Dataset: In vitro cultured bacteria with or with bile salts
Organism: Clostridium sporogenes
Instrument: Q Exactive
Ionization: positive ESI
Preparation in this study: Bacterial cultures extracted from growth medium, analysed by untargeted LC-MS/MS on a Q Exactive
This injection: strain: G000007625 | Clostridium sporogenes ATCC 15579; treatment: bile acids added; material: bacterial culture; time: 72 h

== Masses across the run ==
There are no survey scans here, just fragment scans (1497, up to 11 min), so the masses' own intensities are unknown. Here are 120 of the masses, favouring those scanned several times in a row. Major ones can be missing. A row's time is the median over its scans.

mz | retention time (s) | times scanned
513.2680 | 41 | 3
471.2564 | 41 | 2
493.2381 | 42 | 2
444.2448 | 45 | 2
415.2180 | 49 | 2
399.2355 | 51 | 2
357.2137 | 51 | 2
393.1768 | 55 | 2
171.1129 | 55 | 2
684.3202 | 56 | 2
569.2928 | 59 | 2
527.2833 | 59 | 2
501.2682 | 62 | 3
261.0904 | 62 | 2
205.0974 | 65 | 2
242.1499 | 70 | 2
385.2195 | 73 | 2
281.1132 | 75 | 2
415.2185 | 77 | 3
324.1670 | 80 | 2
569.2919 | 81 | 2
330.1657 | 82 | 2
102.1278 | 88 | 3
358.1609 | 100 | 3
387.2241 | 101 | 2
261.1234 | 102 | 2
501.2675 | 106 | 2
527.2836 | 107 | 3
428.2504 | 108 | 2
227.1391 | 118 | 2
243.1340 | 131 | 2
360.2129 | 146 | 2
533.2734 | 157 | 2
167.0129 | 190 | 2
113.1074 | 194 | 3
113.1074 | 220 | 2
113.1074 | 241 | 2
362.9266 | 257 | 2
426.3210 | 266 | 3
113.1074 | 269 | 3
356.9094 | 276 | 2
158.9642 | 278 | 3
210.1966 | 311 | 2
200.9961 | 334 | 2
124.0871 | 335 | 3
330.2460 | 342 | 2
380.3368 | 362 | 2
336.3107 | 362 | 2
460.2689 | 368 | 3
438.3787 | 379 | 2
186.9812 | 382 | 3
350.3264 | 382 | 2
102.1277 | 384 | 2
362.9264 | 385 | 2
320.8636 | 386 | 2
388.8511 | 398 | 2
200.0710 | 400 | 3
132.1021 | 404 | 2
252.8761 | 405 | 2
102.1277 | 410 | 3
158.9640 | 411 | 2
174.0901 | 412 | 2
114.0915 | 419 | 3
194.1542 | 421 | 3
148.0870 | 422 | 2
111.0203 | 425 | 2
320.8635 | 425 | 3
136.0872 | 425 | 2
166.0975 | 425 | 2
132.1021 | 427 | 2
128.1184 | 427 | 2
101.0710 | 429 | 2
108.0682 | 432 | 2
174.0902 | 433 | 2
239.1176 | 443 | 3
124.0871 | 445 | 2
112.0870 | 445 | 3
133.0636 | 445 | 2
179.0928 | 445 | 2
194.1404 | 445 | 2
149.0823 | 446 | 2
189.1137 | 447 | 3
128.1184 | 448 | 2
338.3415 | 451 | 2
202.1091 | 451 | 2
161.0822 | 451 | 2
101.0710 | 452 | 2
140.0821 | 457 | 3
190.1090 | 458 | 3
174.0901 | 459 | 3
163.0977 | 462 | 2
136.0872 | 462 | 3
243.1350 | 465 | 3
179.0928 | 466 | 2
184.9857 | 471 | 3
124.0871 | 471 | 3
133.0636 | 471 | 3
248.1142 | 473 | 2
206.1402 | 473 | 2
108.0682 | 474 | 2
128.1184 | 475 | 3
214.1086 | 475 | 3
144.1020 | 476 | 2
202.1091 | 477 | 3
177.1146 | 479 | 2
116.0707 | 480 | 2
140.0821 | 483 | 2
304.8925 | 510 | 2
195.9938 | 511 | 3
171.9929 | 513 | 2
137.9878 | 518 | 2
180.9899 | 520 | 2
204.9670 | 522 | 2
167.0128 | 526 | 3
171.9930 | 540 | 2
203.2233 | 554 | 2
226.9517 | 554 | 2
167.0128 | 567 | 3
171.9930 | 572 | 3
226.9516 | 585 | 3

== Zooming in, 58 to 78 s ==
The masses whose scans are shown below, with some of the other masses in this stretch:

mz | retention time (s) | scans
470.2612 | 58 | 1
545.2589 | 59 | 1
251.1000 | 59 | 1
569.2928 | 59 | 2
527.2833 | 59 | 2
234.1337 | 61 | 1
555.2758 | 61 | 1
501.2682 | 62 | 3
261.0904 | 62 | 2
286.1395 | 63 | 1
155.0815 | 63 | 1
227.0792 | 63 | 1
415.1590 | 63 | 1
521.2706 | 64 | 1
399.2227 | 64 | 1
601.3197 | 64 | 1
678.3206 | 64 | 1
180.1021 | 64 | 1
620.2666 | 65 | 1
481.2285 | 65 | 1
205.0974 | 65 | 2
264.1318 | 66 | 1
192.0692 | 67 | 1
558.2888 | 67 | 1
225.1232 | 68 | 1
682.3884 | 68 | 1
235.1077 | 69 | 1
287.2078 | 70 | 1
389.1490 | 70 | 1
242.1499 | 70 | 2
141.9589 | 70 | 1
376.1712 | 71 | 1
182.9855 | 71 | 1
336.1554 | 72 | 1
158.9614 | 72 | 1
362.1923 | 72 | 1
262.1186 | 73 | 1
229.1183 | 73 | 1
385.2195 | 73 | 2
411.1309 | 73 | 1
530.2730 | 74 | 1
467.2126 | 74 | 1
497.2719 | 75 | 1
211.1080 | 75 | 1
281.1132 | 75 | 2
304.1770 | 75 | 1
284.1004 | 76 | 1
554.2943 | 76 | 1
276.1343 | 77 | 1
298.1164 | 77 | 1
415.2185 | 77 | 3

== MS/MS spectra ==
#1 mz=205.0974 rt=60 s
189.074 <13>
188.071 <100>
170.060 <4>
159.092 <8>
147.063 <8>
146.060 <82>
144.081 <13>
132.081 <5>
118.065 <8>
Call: [M+H]+ of Tryptophan (C11H12N2O2); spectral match. NC(Cc1c[nH]c2ccccc12)C(=O)O The isomer O=C(O)CNCc1c[nH]c2ccccc12 fits about as well.

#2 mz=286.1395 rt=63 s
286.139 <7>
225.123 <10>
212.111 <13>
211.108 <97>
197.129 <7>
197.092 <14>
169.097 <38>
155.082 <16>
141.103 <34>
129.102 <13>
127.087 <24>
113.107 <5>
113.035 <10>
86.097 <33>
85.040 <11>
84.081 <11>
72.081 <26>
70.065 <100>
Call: Assigned product ions: 211.108 C10H15N2O3+, 169.097 C8H13N2O2+, 70.065 C4H8N+. Ion C12H20N3O5+, likely [M+H]+ of C12H19N3O5; structure open.

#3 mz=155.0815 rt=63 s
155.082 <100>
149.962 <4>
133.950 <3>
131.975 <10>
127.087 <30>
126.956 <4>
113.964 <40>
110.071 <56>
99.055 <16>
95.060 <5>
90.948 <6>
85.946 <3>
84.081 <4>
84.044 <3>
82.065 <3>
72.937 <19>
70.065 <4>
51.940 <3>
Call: Fragments: 127.087 C6H11N2O+, 99.055 C4H7N2O+, 95.060 C5H7N2+. Tentative composition C7H11N2O2+. Possibly formed in the source.

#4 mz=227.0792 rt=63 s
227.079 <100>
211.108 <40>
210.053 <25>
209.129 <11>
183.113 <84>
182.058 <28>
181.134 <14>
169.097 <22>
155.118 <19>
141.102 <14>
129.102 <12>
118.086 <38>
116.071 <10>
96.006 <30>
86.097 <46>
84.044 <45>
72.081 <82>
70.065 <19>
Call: Elutes with scan 1, and together they fit one molecule, C11H12N2O2, as [M+H]+ there and [M+Na]+ here. That would make the ion C11H12N2NaO2+.

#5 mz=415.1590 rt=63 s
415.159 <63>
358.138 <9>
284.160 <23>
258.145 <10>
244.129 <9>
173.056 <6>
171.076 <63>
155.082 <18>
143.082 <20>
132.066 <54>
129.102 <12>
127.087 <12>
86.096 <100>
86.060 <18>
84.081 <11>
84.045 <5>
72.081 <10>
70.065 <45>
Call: Ion C18H24N4NaO6+, likely [M+Na]+ of C18H24N4O6; structure open. Class: Carboxylic acids and derivatives. Another ion of the same compound would help confirm this.

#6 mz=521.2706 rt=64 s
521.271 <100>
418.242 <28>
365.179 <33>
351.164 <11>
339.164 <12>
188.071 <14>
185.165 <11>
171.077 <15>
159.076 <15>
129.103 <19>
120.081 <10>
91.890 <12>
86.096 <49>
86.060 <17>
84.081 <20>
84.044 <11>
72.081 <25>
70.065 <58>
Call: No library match. Candidate ion formulas, none certain: C23H41N2O11+ 0.38. Low-mass fragments fit 129.103 C6H13N2O+, 86.096 C5H12N+, 84.081 C5H10N+, 72.081 C4H10N+, 70.065 C4H8N+.

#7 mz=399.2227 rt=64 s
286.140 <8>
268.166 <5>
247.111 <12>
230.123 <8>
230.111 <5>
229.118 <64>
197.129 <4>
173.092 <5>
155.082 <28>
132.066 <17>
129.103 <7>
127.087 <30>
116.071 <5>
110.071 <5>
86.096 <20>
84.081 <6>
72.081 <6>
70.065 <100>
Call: Tentative composition C18H31N4O6+.

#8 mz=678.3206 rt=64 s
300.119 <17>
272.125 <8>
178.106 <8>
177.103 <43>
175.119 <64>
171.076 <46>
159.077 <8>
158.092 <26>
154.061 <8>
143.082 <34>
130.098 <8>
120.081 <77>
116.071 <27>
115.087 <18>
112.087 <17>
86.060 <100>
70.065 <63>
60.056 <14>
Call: Ion C29H44N9O10+, likely [M+H]+ of C29H43N9O10; structure open.
Structure candidates for C29H43N9O10 [M+H]+, most likely first:
  0.22 NCC(=O)NC(Cc1ccccc1)C(=O)N1CC(O)CC1C(=O)NCC(=O)NC(CCC(=O)O)C(=O)NC(CCCN=C(N)N)C(=O)O
  0.78 other

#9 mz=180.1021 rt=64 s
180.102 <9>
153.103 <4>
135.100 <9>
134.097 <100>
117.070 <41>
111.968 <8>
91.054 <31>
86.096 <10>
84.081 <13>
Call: Likely Homophenylalanine, NC(CCc1ccccc1)C(=O)O (C10H13NO2, [M+H]+).
Structure candidates for C10H13NO2 [M+H]+, most likely first:
  0.79 Homophenylalanine, NC(CCc1ccccc1)C(=O)O
  0.21 other

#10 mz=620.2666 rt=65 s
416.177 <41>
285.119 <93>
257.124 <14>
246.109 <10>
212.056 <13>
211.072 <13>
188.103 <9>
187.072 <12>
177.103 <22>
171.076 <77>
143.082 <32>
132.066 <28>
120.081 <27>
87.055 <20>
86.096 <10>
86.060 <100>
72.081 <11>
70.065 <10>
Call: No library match. No confident formula. Low-mass fragments fit 171.076 C7H11N2O3+, 143.082 C6H11N2O2+, 132.066 C5H10NO3+, 120.081 C8H10N+, 86.060 C4H8NO+.

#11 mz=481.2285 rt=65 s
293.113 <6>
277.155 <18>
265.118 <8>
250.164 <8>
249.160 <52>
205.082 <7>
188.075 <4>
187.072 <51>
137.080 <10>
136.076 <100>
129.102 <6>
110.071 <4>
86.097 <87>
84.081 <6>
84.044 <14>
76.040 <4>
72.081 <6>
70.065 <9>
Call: Ion C22H33N4O8+, likely [M+H]+ of C22H32N4O8; structure open.

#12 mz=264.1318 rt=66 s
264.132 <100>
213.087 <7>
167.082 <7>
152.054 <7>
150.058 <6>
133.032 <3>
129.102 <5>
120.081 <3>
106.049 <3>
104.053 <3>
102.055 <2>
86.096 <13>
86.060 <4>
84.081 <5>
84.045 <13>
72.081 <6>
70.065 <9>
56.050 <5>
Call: Ion C11H19N3NaO3+, likely [M+Na]+ of C11H19N3O3; structure open. Class: Carboxylic acids and derivatives. Another ion of the same compound would help confirm this.

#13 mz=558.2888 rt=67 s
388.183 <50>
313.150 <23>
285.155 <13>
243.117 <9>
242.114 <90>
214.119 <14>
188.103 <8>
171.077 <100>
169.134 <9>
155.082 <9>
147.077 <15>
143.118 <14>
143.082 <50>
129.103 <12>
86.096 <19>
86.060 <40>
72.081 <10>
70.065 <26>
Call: Tentative composition C23H40N7O9+. The call may need more than this one scan.

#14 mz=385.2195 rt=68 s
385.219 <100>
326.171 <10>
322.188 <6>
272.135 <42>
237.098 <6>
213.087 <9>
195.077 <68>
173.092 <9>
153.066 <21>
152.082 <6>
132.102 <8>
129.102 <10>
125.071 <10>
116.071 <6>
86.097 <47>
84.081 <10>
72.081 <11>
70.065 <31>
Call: Tentative composition C16H29N6O5+.

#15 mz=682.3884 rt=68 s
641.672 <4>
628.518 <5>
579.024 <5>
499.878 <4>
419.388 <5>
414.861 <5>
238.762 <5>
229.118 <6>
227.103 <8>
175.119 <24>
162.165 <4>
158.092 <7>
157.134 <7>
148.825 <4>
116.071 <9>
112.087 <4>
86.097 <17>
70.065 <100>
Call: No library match. No confident formula. Low-mass fragments fit 158.092 C6H12N3O2+, 157.134 C8H17N2O+, 116.071 C5H10NO2+, 86.097 C5H12N+, 70.065 C4H8N+.

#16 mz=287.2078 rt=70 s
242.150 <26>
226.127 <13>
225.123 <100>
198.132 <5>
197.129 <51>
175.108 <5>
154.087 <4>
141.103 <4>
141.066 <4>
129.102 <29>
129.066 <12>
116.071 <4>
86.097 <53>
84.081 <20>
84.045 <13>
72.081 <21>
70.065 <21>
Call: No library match. Candidate ion formulas, none certain: C13H27N4O3+ 0.17. Precursor loses C2H7N to 242.150. Low-mass fragments fit 129.102 C6H13N2O+, 86.097 C5H12N+, 84.081 C5H10N+, 72.081 C4H10N+, 70.065 C4H8N+.

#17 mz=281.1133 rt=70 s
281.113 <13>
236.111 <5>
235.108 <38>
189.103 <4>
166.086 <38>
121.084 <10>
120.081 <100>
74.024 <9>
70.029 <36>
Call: [M+H]+ of C13H16N2O5; best candidate, uncertain: beta-aspartyl-phenylalanine, NC(CC(=O)NC(Cc1ccccc1)C(=O)O)C(=O)O.
Structure candidates for C13H16N2O5 [M+H]+, most likely first:
  0.62 beta-aspartyl-phenylalanine, NC(CC(=O)NC(Cc1ccccc1)C(=O)O)C(=O)O
  0.05 Asp-Phe, NC(CC(=O)O)C(=O)NC(Cc1ccccc1)C(=O)O
  0.33 other

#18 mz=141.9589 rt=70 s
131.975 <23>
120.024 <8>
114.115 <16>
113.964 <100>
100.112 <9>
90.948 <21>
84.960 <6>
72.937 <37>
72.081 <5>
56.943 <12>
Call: Reads as inorganic or metal-containing ion.

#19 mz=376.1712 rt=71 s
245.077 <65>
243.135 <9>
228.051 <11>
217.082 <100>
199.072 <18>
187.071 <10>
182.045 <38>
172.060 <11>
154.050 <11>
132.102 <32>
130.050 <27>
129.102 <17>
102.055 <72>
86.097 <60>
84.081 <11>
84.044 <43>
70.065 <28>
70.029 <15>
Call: Ion C15H26N3O8+, likely [M+H]+ of C15H25N3O8; structure open.
Structure candidates for C15H25N3O8 [M+H]+, most likely first:
  0.09 Asp-Glu-Ile, CCC(C)C(NC(=O)C(CCC(=O)O)NC(=O)C(N)CC(=O)O)C(=O)O
  0.08 Asp-Glu-Leu, CC(C)CC(NC(=O)C(CCC(=O)O)NC(=O)C(N)CC(=O)O)C(=O)O
  0.83 other

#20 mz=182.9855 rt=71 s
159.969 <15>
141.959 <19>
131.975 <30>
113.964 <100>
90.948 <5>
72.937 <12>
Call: Reads as inorganic or metal-containing ion.

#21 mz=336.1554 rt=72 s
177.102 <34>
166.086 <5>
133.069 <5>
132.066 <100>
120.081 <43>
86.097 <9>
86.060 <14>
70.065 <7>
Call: Fragment formulas: 177.102 C10H13N2O+, 132.066 C5H10NO3+, 120.081 C8H10N+, 86.097 C5H12N+, 86.060 C4H8NO+, 70.065 C4H8N+. Ion C16H22N3O5+, likely [M+H]+ of C16H21N3O5; structure open.
Structure candidates for C16H21N3O5 [M+H]+, most likely first:
  0.13 NCC(=O)NC(Cc1ccccc1)C(=O)N1CC(O)CC1C(=O)O (in silico)
  0.08 NC(Cc1ccccc1)C(=O)NCC(=O)N1CC(O)CC1C(=O)O (in silico)
  0.79 other

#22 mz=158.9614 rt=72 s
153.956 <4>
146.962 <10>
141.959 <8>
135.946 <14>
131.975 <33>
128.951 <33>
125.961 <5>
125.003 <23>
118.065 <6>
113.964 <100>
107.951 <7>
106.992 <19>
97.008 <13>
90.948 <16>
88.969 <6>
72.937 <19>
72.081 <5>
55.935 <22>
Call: Reads as salt cluster ion.

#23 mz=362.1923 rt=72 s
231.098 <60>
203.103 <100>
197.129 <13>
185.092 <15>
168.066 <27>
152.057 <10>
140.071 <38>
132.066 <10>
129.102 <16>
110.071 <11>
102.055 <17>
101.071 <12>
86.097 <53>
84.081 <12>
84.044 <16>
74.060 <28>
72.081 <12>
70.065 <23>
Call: Ion C15H28N3O7+, likely [M+H]+ of C15H27N3O7; structure open.
Structure candidates for C15H27N3O7 [M+H]+, most likely first:
  0.25 Thr-Glu-Leu, CC(C)CC(NC(=O)C(CCC(=O)O)NC(=O)C(N)C(C)O)C(=O)O
  0.09 Thr-Glu-Ile, CCC(C)C(NC(=O)C(CCC(=O)O)NC(=O)C(N)C(C)O)C(=O)O
  0.66 other

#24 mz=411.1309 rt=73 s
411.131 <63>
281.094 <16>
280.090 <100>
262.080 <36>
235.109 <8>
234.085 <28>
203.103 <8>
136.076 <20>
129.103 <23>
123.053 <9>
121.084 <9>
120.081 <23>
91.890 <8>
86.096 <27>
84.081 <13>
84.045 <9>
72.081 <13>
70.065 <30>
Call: Tentative composition C15H24N4NaO6S+.
Structure candidates for C15H24N4O6S [M+Na]+, most likely first:
  0.16 CSCCC(NC(=O)C(CCC(N)=O)NC(=O)C1CCC(=O)N1)C(=O)O (in silico)
  0.84 other

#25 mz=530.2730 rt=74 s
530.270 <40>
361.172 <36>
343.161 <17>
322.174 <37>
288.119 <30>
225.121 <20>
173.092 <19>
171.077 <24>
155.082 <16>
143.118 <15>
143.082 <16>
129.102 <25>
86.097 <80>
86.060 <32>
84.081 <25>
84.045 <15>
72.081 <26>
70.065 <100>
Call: Tentative composition C23H37N7NaO6+. Another ion of the same compound would help confirm this.

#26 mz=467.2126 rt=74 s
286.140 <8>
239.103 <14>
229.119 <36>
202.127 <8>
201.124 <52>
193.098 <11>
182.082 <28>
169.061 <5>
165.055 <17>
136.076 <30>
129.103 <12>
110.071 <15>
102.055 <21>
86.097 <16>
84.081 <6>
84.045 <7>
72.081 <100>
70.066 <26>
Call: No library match. No confident formula. Low-mass fragments fit 136.076 C8H10NO+, 102.055 C4H8NO2+, 86.097 C5H12N+, 72.081 C4H10N+, 70.066 C4H8N+.

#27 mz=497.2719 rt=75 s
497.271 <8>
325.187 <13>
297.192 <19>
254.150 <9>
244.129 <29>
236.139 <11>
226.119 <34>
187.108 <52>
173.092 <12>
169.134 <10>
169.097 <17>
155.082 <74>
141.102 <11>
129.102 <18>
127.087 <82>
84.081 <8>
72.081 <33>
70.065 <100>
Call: Assigned ions: 127.087 C6H11N2O+, 70.065 C4H8N+. Tentatively CC(NC(=O)C1CCCN1C(=O)CNC(=O)C(NC(=O)C1CCCN1C(=O)CN)C(C)C)C(=O)O or a related isomer (C22H36N6O7, [M+H]+). Class: Polypeptides.

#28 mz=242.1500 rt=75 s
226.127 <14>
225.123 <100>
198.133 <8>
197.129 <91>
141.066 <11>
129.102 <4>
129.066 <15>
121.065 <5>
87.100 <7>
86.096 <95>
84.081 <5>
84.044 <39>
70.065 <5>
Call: Elutes with scan 12, and the two masses fit one molecule, C11H19N3O3, as [M+Na]+ there and [M+H]+ here. Tentatively CC(C)CC1NC(=O)C(CCC(N)=O)NC1=O or a related isomer (C11H19N3O3, [M+H]+). Class: Carboxylic acids and derivatives.

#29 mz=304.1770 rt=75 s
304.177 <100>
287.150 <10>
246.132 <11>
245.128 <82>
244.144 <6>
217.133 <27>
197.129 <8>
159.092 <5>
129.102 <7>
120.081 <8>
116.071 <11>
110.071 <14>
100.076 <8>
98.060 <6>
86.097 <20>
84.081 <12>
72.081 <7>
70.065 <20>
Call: Assigned product ions: 245.128 C14H17N2O2+, 217.133 C13H17N2O+, 110.071 C5H8N3+, 86.097 C5H12N+, 84.081 C5H10N+, 70.065 C4H8N+. Likely N=C(N)NCCCC1NC(=O)C(Cc2ccccc2)NC1=O or a close isomer (C15H21N5O2, [M+H]+). Class: Carboxylic acids and derivatives.

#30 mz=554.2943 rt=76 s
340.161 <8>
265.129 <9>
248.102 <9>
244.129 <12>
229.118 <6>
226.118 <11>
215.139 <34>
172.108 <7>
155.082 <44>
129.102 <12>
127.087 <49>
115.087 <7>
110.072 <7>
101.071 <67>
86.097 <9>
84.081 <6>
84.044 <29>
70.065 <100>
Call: Peaks explained: 127.087 C6H11N2O+, 101.071 C4H9N2O+, 70.065 C4H8N+. Tentative composition C24H40N7O8+.

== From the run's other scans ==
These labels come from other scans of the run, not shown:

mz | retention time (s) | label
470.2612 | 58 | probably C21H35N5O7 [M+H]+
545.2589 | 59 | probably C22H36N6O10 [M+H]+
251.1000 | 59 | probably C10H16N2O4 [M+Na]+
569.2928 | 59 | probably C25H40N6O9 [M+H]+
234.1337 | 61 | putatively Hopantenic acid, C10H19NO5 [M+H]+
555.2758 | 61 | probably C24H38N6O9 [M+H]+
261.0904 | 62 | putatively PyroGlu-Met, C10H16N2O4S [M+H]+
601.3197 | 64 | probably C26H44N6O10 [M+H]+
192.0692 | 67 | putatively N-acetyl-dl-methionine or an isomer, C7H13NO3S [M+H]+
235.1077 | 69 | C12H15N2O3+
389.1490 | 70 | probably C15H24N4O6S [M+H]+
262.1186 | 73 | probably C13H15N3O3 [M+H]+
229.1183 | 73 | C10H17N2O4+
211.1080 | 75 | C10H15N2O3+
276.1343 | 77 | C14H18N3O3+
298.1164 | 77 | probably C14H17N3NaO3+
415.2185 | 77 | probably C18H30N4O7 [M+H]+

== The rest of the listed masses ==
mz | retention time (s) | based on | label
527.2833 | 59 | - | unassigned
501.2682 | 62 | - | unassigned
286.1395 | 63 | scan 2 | probably C12H19N3O5 [M+H]+
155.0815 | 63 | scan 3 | tentatively C7H11N2O2+
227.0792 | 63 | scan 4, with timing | probably [M+Na]+ of the molecule that gives 205.0974 (putatively Tryptophan or an isomer)
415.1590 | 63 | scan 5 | probably C18H24N4O6 [M+Na]+
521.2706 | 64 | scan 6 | unassigned
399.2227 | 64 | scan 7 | tentatively C18H31N4O6+
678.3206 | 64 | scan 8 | probably C29H43N9O10 [M+H]+
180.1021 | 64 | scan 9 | likely Homophenylalanine, C10H13NO2 [M+H]+
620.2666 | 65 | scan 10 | unassigned
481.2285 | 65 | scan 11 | probably C22H32N4O8 [M+H]+
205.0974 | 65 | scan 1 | putatively Tryptophan or an isomer, C11H12N2O2 [M+H]+
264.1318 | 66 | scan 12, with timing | probably [M+Na]+ of the molecule that gives 242.1499 (tentatively CC(C)CC1NC(=O)C(CCC(N)=O)NC1=O or an isomer)
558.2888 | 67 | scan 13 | tentatively C23H40N7O9+
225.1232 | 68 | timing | probably [M+H-NH3]+ of the molecule that gives 242.1499 (tentatively CC(C)CC1NC(=O)C(CCC(N)=O)NC1=O or an isomer)
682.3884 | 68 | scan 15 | unassigned
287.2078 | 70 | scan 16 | unassigned
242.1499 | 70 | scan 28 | tentatively CC(C)CC1NC(=O)C(CCC(N)=O)NC1=O or an isomer, C11H19N3O3 [M+H]+
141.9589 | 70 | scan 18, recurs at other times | probably an inorganic or metal-containing ion (perhaps background, or a peak's tail)
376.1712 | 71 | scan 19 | probably C15H25N3O8 [M+H]+
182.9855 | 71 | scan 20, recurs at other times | probably an inorganic or metal-containing ion (perhaps background, or a peak's tail)
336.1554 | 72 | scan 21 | probably C16H21N3O5 [M+H]+
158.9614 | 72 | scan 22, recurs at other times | probably a salt cluster ion (perhaps background, or a peak's tail)
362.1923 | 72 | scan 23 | probably C15H27N3O7 [M+H]+
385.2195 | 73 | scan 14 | tentatively C16H29N6O5+
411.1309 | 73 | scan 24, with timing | probably [M+Na]+ of the molecule that gives 389.1490 (C15H24N4O6S)
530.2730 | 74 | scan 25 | tentatively C23H37N7NaO6+
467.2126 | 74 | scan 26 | unassigned
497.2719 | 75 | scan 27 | tentatively CC(NC(=O)C1CCCN1C(=O)CNC(=O)C(NC(=O)C1CCCN1C(=O)CN)C(C)C)C(=O)O or an isomer, C22H36N6O7 [M+H]+
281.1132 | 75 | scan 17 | tentatively beta-aspartyl-phenylalanine, C13H16N2O5 [M+H]+
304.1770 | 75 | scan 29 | likely N=C(N)NCCCC1NC(=O)C(Cc2ccccc2)NC1=O or an isomer, C15H21N5O2 [M+H]+
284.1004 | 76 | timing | probably [M+Na]+ of the molecule that gives 262.1186 (C13H15N3O3)
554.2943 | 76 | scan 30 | tentatively C24H40N7O8+

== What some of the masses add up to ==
- At 65 s, 2 masses probably come from one molecule, putatively Tryptophan or an isomer (C11H12N2O2): 205.0974 [M+H]+ and 227.0792 [M+Na]+.
- At 70 s, 2 masses probably come from one molecule, C15H24N4O6S: 389.1490 [M+H]+ and 411.1309 [M+Na]+.
- At 70 s, 3 masses probably come from one molecule, tentatively CC(C)CC1NC(=O)C(CCC(N)=O)NC1=O or an isomer (C11H19N3O3): 242.1499 [M+H]+, 264.1318 [M+Na]+ and 225.1232 [M+H-NH3]+.
- At 73 s, 2 masses probably come from one molecule, C13H15N3O3: 262.1186 [M+H]+ and 284.1004 [M+Na]+.